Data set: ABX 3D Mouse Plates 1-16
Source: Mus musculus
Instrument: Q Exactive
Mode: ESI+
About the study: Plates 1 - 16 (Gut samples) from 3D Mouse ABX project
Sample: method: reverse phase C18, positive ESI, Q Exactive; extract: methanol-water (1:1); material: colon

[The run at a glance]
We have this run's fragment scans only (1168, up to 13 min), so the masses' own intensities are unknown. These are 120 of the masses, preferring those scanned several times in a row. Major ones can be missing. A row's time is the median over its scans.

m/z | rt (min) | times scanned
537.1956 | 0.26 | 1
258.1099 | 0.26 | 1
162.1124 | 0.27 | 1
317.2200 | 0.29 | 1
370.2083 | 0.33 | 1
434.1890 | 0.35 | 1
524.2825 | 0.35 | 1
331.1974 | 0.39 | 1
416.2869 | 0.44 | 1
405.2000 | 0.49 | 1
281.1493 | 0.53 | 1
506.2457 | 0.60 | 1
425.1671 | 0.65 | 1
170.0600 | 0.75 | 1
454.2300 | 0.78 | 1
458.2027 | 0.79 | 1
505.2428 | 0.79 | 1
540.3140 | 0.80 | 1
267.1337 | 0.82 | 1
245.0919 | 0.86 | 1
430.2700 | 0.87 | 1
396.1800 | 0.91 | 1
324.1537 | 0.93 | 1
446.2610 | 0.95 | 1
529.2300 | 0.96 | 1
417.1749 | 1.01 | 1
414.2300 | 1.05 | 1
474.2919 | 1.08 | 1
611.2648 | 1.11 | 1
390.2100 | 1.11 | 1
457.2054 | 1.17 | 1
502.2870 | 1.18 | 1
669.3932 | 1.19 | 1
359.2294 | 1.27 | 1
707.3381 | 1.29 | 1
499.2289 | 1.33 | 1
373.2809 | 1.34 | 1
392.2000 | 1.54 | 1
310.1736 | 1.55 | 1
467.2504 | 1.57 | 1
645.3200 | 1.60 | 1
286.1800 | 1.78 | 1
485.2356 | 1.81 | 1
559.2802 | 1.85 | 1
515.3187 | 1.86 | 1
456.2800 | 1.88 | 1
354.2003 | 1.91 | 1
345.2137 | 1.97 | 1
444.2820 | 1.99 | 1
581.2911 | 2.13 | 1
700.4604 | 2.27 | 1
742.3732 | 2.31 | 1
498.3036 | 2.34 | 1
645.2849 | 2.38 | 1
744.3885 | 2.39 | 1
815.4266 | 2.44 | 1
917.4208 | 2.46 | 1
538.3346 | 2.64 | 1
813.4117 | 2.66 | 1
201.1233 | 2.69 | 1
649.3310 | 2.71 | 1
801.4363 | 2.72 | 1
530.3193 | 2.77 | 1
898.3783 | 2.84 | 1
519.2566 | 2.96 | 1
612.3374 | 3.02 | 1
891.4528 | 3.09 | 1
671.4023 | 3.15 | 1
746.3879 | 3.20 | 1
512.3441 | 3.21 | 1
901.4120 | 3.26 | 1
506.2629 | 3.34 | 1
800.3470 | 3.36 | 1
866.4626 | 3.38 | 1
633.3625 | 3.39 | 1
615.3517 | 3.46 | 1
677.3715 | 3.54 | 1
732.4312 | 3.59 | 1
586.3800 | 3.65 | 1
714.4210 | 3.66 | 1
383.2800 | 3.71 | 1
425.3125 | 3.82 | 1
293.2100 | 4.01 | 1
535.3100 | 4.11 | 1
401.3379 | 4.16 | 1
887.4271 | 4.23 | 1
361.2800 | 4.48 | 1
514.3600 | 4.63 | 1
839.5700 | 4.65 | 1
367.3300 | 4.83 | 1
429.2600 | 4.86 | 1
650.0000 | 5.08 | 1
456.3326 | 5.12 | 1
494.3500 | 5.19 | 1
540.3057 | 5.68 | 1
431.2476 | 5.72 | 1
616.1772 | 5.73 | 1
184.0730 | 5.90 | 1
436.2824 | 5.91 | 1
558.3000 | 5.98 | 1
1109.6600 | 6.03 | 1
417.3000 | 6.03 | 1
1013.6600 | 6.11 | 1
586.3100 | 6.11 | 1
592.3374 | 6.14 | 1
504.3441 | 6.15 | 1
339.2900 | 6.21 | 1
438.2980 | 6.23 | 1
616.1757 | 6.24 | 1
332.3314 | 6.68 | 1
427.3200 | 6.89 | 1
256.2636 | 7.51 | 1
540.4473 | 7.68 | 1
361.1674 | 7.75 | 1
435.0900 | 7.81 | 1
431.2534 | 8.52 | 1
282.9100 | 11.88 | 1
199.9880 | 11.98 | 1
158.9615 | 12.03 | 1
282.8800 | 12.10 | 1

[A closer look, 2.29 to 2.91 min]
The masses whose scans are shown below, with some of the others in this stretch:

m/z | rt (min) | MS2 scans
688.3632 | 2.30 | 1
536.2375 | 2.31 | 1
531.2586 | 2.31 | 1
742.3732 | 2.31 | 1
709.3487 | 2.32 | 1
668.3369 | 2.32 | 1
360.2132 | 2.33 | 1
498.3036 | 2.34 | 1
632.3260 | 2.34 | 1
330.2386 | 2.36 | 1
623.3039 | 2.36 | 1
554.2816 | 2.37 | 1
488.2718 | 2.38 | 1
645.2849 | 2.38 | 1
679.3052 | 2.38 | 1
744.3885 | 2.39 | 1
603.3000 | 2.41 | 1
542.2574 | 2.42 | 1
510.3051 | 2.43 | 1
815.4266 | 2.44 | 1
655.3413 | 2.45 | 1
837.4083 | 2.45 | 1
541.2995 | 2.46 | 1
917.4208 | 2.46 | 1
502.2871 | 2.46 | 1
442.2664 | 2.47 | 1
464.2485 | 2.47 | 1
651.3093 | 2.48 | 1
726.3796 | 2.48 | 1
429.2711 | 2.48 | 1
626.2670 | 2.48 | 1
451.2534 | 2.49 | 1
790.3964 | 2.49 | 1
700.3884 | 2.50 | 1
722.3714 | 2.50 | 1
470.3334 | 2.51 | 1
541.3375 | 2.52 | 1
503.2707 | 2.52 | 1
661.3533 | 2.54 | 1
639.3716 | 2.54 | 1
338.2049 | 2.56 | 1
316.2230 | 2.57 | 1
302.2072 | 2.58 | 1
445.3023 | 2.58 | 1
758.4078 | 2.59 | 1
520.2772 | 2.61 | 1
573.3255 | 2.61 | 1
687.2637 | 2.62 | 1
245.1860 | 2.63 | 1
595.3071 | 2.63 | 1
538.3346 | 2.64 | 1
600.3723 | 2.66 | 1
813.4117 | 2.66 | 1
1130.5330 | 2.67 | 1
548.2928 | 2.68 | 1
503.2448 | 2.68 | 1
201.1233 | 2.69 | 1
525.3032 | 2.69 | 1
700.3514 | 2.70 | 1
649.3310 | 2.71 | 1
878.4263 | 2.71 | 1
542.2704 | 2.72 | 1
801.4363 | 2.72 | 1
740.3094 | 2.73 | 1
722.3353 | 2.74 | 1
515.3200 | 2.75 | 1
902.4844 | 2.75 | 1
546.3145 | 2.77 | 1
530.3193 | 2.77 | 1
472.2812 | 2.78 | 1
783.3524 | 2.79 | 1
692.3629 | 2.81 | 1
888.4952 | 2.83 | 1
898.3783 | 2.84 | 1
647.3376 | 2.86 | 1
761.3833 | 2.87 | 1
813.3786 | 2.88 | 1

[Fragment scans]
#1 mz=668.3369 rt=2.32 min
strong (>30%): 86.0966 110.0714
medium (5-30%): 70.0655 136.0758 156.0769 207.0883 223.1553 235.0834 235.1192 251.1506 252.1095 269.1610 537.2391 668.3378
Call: Fragment formulas: 269.1610 C12H21N4O3+, 110.0714 C5H8N3+, 86.0966 C5H12N+, 70.0655 C4H8N+. Ion C37H43FN7O4+; neutral C37H42FN7O4, RDBE 20; structure open.

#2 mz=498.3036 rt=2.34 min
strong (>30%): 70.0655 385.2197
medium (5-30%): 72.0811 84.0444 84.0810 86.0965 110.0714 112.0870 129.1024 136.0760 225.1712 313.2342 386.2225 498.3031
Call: Best formula C28H37F2N5O as [M+H]+; not identified further.

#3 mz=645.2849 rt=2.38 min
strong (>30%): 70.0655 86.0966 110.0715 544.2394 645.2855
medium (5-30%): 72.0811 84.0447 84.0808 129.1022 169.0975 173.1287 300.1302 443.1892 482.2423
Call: Likely formula C28H42N6O10 ([M+Na]+, ion C28H42N6NaO10+). This ion alone may not settle the call. Confidence 0.92.

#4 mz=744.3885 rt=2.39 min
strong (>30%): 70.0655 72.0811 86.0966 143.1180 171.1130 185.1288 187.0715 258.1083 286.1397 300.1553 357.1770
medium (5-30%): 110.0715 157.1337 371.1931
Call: Fragments with one fitting formula: 171.1130 C8H15N2O2+, 143.1180 C7H15N2O+, 86.0966 C5H12N+, 72.0811 C4H10N+, 70.0655 C4H8N+. Commonly read as 86.0966 (leucine or isoleucine immonium), 70.0655 (proline immonium), though other structures fit.

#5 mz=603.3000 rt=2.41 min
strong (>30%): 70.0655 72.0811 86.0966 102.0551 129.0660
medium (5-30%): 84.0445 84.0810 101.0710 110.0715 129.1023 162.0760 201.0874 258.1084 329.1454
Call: Ion formula probably C25H43N6O11+. This ion alone may not settle the call. Confidence 0.65.

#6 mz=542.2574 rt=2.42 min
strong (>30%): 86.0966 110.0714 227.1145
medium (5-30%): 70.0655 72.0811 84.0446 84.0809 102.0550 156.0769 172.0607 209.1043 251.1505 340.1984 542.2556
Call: Ion formula probably C25H37N5NaO7+. This ion alone may not settle the call. Confidence 0.56.

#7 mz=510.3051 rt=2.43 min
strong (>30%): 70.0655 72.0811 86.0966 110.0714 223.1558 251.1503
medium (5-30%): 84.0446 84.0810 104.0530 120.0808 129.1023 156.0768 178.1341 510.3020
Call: Likely formula C23H39N7O6 ([M+H]+, ion C23H40N7O6+). Confidence 0.73.

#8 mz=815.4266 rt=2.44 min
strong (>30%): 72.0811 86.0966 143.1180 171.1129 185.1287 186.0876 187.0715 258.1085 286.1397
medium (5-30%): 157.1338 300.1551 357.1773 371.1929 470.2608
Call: Fragments with one fitting formula: 171.1129 C8H15N2O2+, 157.1338 C8H17N2O+, 143.1180 C7H15N2O+, 86.0966 C5H12N+, 72.0811 C4H10N+. Commonly read as 86.0966 (leucine or isoleucine immonium), though other structures fit.

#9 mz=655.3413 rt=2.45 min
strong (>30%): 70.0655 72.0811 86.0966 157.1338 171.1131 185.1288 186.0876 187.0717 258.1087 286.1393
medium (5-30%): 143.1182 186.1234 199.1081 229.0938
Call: Fragments: 258.1087 C10H16N3O5+, 187.0717 C7H11N2O4+, 185.1288 C9H17N2O2+, 86.0966 C5H12N+, 72.0811 C4H10N+, 70.0655 C4H8N+. Likely formula C28H46N8O10 ([M+H]+, ion C28H47N8O10+). Confidence 0.75.

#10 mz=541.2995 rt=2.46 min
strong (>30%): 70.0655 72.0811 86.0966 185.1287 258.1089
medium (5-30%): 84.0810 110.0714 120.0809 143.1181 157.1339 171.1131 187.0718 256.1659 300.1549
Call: Ion formula probably C24H41N6O8+. A better scan would help confirm this. Confidence 0.58.

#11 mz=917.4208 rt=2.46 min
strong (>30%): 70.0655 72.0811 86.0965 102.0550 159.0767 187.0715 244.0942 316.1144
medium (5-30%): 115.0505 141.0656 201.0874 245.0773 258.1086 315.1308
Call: Likely formula C37H60N10O17 ([M+H]+, ion C37H61N10O17+). Confidence 0.80.

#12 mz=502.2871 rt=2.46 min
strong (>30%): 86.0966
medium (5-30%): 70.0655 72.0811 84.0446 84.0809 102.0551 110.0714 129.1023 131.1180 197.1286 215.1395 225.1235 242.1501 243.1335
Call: Ion formula probably C22H40N5O8+. Confidence 0.68.

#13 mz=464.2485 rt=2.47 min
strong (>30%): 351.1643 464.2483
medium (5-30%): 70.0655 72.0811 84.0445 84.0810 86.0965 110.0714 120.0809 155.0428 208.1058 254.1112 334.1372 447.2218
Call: Assigned product ions: 351.1643 C14H24N4NaO5+, 254.1112 C9H17N3NaO4+, 86.0965 C5H12N+, 70.0655 C4H8N+. Ion formula probably C20H35N5NaO6+. Confidence 0.58.

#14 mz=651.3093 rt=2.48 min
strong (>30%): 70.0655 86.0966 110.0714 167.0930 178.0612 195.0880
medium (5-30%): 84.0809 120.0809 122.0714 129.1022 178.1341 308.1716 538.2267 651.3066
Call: Fragments with one fitting formula: 167.0930 C7H11N4O+, 122.0714 C6H8N3+, 110.0714 C5H8N3+, 86.0966 C5H12N+, 70.0655 C4H8N+. Commonly read as 110.0714 (histidine immonium), 86.0966 (leucine or isoleucine immonium), 70.0655 (proline immonium), though other structures fit.

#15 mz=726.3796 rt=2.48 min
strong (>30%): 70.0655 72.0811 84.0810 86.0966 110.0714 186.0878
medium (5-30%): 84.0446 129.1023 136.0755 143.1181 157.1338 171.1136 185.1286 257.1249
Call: Fragments with one fitting formula: 110.0714 C5H8N3+, 86.0966 C5H12N+, 84.0810 C5H10N+, 72.0811 C4H10N+, 70.0655 C4H8N+. Commonly read as 110.0714 (histidine immonium), 86.0966 (leucine or isoleucine immonium), 84.0810 (lysine or pipecolate immonium), though other structures fit.

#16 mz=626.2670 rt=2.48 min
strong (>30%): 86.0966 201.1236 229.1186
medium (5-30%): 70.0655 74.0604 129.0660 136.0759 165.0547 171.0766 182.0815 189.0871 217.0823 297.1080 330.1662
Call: [M+H]+ of C27H39N5O12; a weak lead is CC(C)CC(NC(=O)C(N)CC(=O)O)C(=O)NC(C(=O)NC(CC(=O)O)C(=O)NC(Cc1ccc(O)cc1)C(=O)O)C(C)O or something close to it. Confidence 0.52. Likely class: Polypeptides.

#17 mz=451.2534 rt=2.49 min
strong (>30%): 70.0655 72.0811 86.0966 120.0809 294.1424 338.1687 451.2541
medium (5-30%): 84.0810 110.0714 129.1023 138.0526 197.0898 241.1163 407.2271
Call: Ion formula probably C20H36N4NaO6+. Confidence 0.69.

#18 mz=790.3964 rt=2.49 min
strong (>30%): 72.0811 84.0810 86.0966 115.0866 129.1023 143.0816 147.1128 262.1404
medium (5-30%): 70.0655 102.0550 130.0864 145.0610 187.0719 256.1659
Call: Fragments with one fitting formula: 143.0816 C6H11N2O2+, 115.0866 C5H11N2O+, 86.0966 C5H12N+, 84.0810 C5H10N+, 72.0811 C4H10N+. Commonly read as 86.0966 (leucine or isoleucine immonium), 84.0810 (lysine or pipecolate immonium), though other structures fit.

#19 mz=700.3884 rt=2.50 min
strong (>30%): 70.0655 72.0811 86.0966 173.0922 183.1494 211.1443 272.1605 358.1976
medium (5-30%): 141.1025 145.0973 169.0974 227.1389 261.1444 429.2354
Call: Likely formula C31H53N7O11 ([M+H]+, ion C31H54N7O11+). Confidence 0.79.
Possible structures for C31H53N7O11 [M+H]+ (probability):
CC(C)CC(NC(=O)C1CCCN1C(=O)C(C)NC(=O)C(NC(=O)C(C)NC(=O)C(N)C(C)O)C(C)C)C(=O)NC(CCC(=O)O)C(=O)O (in silico) 0.13
not listed 0.87

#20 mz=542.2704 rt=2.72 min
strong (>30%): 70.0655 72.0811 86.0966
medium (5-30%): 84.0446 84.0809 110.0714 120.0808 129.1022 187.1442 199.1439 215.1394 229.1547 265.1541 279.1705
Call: Likely formula C25H39N3O10 ([M+H]+, ion C25H40N3O10+). Confidence 0.89.
Possible structures for C25H39N3O10 [M+H]+ (probability):
CCC(C)C(NC(=O)C(NCC(=O)C(O)C(O)C(O)CO)C(C)O)C(=O)NC(Cc1ccccc1)C(=O)O (in silico) 0.17
not listed 0.83

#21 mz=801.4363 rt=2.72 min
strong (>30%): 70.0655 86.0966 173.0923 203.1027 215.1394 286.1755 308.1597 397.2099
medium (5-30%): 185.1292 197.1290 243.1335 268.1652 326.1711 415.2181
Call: Fragments with one fitting formula: 173.0923 C7H13N2O3+, 86.0966 C5H12N+, 70.0655 C4H8N+. Commonly read as 86.0966 (leucine or isoleucine immonium), 70.0655 (proline immonium), though other structures fit.

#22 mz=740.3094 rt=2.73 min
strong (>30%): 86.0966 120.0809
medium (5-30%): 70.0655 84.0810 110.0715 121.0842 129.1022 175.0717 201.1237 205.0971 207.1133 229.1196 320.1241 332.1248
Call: Ion formula probably C31H46N7O14+. Confidence 0.69.

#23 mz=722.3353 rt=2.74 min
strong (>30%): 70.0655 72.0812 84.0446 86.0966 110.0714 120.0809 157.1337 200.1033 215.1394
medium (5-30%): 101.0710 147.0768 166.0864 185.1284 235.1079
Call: Fragment formulas: 215.1394 C10H19N2O3+, 120.0809 C8H10N+, 86.0966 C5H12N+, 70.0655 C4H8N+. Likely formula C32H47N7O12 ([M+H]+, ion C32H48N7O12+). Confidence 0.82.

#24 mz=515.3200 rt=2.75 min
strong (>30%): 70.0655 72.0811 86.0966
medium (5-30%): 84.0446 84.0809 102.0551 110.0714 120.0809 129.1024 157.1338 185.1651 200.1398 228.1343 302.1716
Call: Fragments with one fitting formula: 120.0809 C8H10N+, 110.0714 C5H8N3+, 86.0966 C5H12N+, 72.0811 C4H10N+, 70.0655 C4H8N+. Commonly read as 120.0809 (phenylalanine immonium), 86.0966 (leucine or isoleucine immonium), 70.0655 (proline immonium), though other structures fit.

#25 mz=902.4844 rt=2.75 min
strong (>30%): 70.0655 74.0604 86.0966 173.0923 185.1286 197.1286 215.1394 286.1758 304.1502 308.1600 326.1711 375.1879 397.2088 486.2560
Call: Ion formula probably C39H68N9O15+. Confidence 0.66.

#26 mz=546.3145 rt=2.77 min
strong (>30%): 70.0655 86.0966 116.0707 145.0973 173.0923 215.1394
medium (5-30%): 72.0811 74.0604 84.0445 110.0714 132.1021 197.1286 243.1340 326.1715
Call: Likely formula C24H43N5O9 ([M+H]+, ion C24H44N5O9+). Confidence 0.87.

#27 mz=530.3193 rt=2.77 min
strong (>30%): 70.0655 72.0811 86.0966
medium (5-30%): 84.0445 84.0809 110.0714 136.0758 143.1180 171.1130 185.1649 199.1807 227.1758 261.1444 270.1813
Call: Likely formula C24H43N5O8 ([M+H]+, ion C24H44N5O8+). A better scan would help confirm this. Confidence 0.90.

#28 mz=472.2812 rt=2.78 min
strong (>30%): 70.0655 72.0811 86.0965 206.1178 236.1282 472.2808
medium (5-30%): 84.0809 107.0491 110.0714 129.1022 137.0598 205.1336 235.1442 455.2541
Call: Likely formula C26H37N3O5 ([M+H]+, ion C26H38N3O5+). Confidence 0.86. Likely class: Phenols. A better scan would help confirm this.
Possible structures for C26H37N3O5 [M+H]+ (probability):
COc1cc(CCC(=O)NCCCN(CCCCN)C(=O)CCc2ccc(O)cc2)ccc1O (in silico) 0.10
COc1cc(CCC(=O)N(CCCCN)CCCNC(=O)CCc2ccc(O)cc2)ccc1O (in silico) 0.04
not listed 0.86

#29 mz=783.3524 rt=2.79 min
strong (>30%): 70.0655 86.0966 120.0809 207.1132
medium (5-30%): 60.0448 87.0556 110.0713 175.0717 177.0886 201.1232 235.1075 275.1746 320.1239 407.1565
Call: Fragments with one fitting formula: 120.0809 C8H10N+, 110.0713 C5H8N3+, 87.0556 C3H7N2O+, 86.0966 C5H12N+, 70.0655 C4H8N+. Commonly read as 120.0809 (phenylalanine immonium), 86.0966 (leucine or isoleucine immonium), 70.0655 (proline immonium), though other structures fit.

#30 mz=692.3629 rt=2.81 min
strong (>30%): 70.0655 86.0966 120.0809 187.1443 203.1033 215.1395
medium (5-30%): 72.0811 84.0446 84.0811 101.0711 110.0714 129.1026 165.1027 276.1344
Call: Assigned ions: 187.1443 C9H19N2O2+, 120.0809 C8H10N+, 86.0966 C5H12N+, 70.0655 C4H8N+. Likely formula C32H49N7O10 ([M+H]+, ion C32H50N7O10+). Confidence 0.80.
Possible structures for C32H49N7O10 [M+H]+ (probability):
CC(C)CC(NC(=O)C(N)C(C)O)C(=O)NC(Cc1ccccc1)C(=O)NC(CCC(N)=O)C(=O)N1CCCC1C(=O)NC(CO)C(=O)O (in silico) 0.08
CCC(C)C(NC(=O)C(N)C(C)O)C(=O)NC(Cc1ccccc1)C(=O)NC(CCC(N)=O)C(=O)N1CCCC1C(=O)NC(CO)C(=O)O (in silico) 0.04
not listed 0.88

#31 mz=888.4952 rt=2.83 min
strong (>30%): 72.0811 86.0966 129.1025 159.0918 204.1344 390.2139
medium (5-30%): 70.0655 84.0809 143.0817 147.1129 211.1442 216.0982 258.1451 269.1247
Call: Ion formula probably C41H66N11O11+. Confidence 0.65.

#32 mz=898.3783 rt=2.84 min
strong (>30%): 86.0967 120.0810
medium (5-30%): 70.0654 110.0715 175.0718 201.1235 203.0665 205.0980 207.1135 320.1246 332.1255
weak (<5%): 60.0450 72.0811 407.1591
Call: Fragments with one fitting formula: 120.0810 C8H10N+, 110.0715 C5H8N3+, 86.0967 C5H12N+, 70.0654 C4H8N+. Commonly read as 120.0810 (phenylalanine immonium), 86.0967 (leucine or isoleucine immonium), 70.0654 (proline immonium), though other structures fit.

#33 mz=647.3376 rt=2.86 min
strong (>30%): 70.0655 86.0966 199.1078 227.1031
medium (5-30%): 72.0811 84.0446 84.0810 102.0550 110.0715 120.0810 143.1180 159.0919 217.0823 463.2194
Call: Ion formula probably C31H47N6O9+. This ion alone may not settle the call. Confidence 0.54.

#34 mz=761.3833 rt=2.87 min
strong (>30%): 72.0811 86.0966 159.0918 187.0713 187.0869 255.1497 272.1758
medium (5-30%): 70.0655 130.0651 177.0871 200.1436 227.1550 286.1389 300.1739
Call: Assigned product ions: 272.1758 C16H22N3O+, 159.0918 C10H11N2+, 72.0811 C4H10N+. Likely formula C35H52N8O11 ([M+H]+, ion C35H53N8O11+). Confidence 0.88. Likely class: Polypeptides.

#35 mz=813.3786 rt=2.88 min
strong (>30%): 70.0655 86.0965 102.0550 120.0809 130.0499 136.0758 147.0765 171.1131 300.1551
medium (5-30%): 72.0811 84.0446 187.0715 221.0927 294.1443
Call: Fragments: 120.0809 C8H10N+, 86.0965 C5H12N+. Likely formula C38H52N8O12 ([M+H]+, ion C38H53N8O12+). Confidence 0.88. Likely class: Polypeptides.

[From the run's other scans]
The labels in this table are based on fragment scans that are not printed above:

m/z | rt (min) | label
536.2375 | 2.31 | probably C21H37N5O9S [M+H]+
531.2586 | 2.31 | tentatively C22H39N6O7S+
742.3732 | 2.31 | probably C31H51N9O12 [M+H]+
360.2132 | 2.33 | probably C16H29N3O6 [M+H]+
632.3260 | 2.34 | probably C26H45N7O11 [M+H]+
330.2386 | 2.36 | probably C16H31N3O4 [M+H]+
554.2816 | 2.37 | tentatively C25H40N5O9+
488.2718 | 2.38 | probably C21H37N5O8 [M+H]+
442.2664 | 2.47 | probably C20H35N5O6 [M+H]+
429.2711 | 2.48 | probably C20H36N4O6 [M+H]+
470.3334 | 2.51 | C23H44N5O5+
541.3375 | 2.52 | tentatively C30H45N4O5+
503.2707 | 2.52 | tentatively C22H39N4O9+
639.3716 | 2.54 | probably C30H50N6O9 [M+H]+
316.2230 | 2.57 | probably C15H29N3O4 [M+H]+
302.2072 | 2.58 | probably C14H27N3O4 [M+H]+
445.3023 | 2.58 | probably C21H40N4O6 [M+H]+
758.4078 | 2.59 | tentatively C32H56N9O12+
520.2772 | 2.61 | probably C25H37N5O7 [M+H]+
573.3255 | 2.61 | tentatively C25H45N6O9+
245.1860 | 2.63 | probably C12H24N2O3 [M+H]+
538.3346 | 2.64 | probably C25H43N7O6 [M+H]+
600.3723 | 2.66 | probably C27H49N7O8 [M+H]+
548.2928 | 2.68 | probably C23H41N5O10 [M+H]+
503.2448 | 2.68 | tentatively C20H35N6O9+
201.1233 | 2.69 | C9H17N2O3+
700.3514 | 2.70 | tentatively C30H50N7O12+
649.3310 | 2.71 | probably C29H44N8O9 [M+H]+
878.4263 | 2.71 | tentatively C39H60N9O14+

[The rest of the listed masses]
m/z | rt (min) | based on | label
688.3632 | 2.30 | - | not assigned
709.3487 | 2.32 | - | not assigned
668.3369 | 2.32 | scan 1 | C37H43FN7O4+
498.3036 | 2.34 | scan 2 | probably C28H37F2N5O [M+H]+
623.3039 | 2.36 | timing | probably [M+H]+ of the molecule that gives 645.2849 (C28H42N6O10)
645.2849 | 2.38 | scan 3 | probably C28H42N6O10 [M+Na]+
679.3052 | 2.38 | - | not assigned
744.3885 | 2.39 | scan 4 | not assigned
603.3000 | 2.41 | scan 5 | tentatively C25H43N6O11+
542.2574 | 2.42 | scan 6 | tentatively C25H37N5NaO7+
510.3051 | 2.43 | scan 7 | probably C23H39N7O6 [M+H]+
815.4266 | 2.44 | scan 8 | not assigned
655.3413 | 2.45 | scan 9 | probably C28H46N8O10 [M+H]+
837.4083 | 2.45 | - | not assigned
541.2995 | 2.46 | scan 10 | tentatively C24H41N6O8+
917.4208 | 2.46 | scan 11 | probably C37H60N10O17 [M+H]+
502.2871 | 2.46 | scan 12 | tentatively C22H40N5O8+
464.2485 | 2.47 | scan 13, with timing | probably [M+Na]+ of the molecule that gives 442.2664 (C20H35N5O6)
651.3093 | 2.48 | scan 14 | not assigned
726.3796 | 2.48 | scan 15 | not assigned
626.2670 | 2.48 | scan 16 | tentatively CC(C)CC(NC(=O)C(N)CC(=O)O)C(=O)NC(C(=O)NC(CC(=O)O)C(=O)NC(Cc1ccc(O)cc1)C(=O)O)C(C)O or an isomer, C27H39N5O12 [M+H]+
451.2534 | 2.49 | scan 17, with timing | probably [M+Na]+ of the molecule that gives 429.2711 (C20H36N4O6)
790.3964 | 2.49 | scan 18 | not assigned
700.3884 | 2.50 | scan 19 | probably C31H53N7O11 [M+H]+
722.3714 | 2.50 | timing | probably [M+Na]+ of the molecule that gives 700.3884 (C31H53N7O11)
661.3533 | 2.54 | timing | probably [M+Na]+ of the molecule that gives 639.3716 (C30H50N6O9)
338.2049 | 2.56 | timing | probably [M+Na]+ of the molecule that gives 316.2230 (C15H29N3O4)
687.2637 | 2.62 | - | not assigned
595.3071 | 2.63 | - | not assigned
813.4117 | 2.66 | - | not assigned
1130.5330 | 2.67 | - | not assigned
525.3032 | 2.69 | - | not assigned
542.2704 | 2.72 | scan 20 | probably C25H39N3O10 [M+H]+
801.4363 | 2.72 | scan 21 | not assigned
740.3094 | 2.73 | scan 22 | tentatively C31H46N7O14+
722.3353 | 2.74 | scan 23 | probably C32H47N7O12 [M+H]+
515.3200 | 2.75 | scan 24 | not assigned
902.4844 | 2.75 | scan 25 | tentatively C39H68N9O15+
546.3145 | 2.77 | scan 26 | probably C24H43N5O9 [M+H]+
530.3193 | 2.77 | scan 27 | probably C24H43N5O8 [M+H]+
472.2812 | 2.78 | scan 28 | probably C26H37N3O5 [M+H]+
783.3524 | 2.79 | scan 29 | not assigned
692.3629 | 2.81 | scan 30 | probably C32H49N7O10 [M+H]+
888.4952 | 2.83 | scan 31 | tentatively C41H66N11O11+
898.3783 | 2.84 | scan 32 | not assigned
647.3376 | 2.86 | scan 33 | tentatively C31H47N6O9+
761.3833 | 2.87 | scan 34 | probably C35H52N8O11 [M+H]+
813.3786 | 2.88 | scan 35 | probably C38H52N8O12 [M+H]+

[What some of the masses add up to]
- At 2.38 min, 2 masses probably come from one molecule, C28H42N6O10: 645.2849 [M+Na]+ and 623.3039 [M+H]+.
- At 2.47 min, 2 masses probably come from one molecule, C20H35N5O6: 442.2664 [M+H]+ and 464.2485 [M+Na]+.
- At 2.48 min, 2 masses probably come from one molecule, C20H36N4O6: 429.2711 [M+H]+ and 451.2534 [M+Na]+.
- At 2.50 min, 2 masses probably come from one molecule, C31H53N7O11: 700.3884 [M+H]+ and 722.3714 [M+Na]+.
- At 2.54 min, 2 masses probably come from one molecule, C30H50N6O9: 639.3716 [M+H]+ and 661.3533 [M+Na]+.
- At 2.57 min, 2 masses probably come from one molecule, C15H29N3O4: 316.2230 [M+H]+ and 338.2049 [M+Na]+.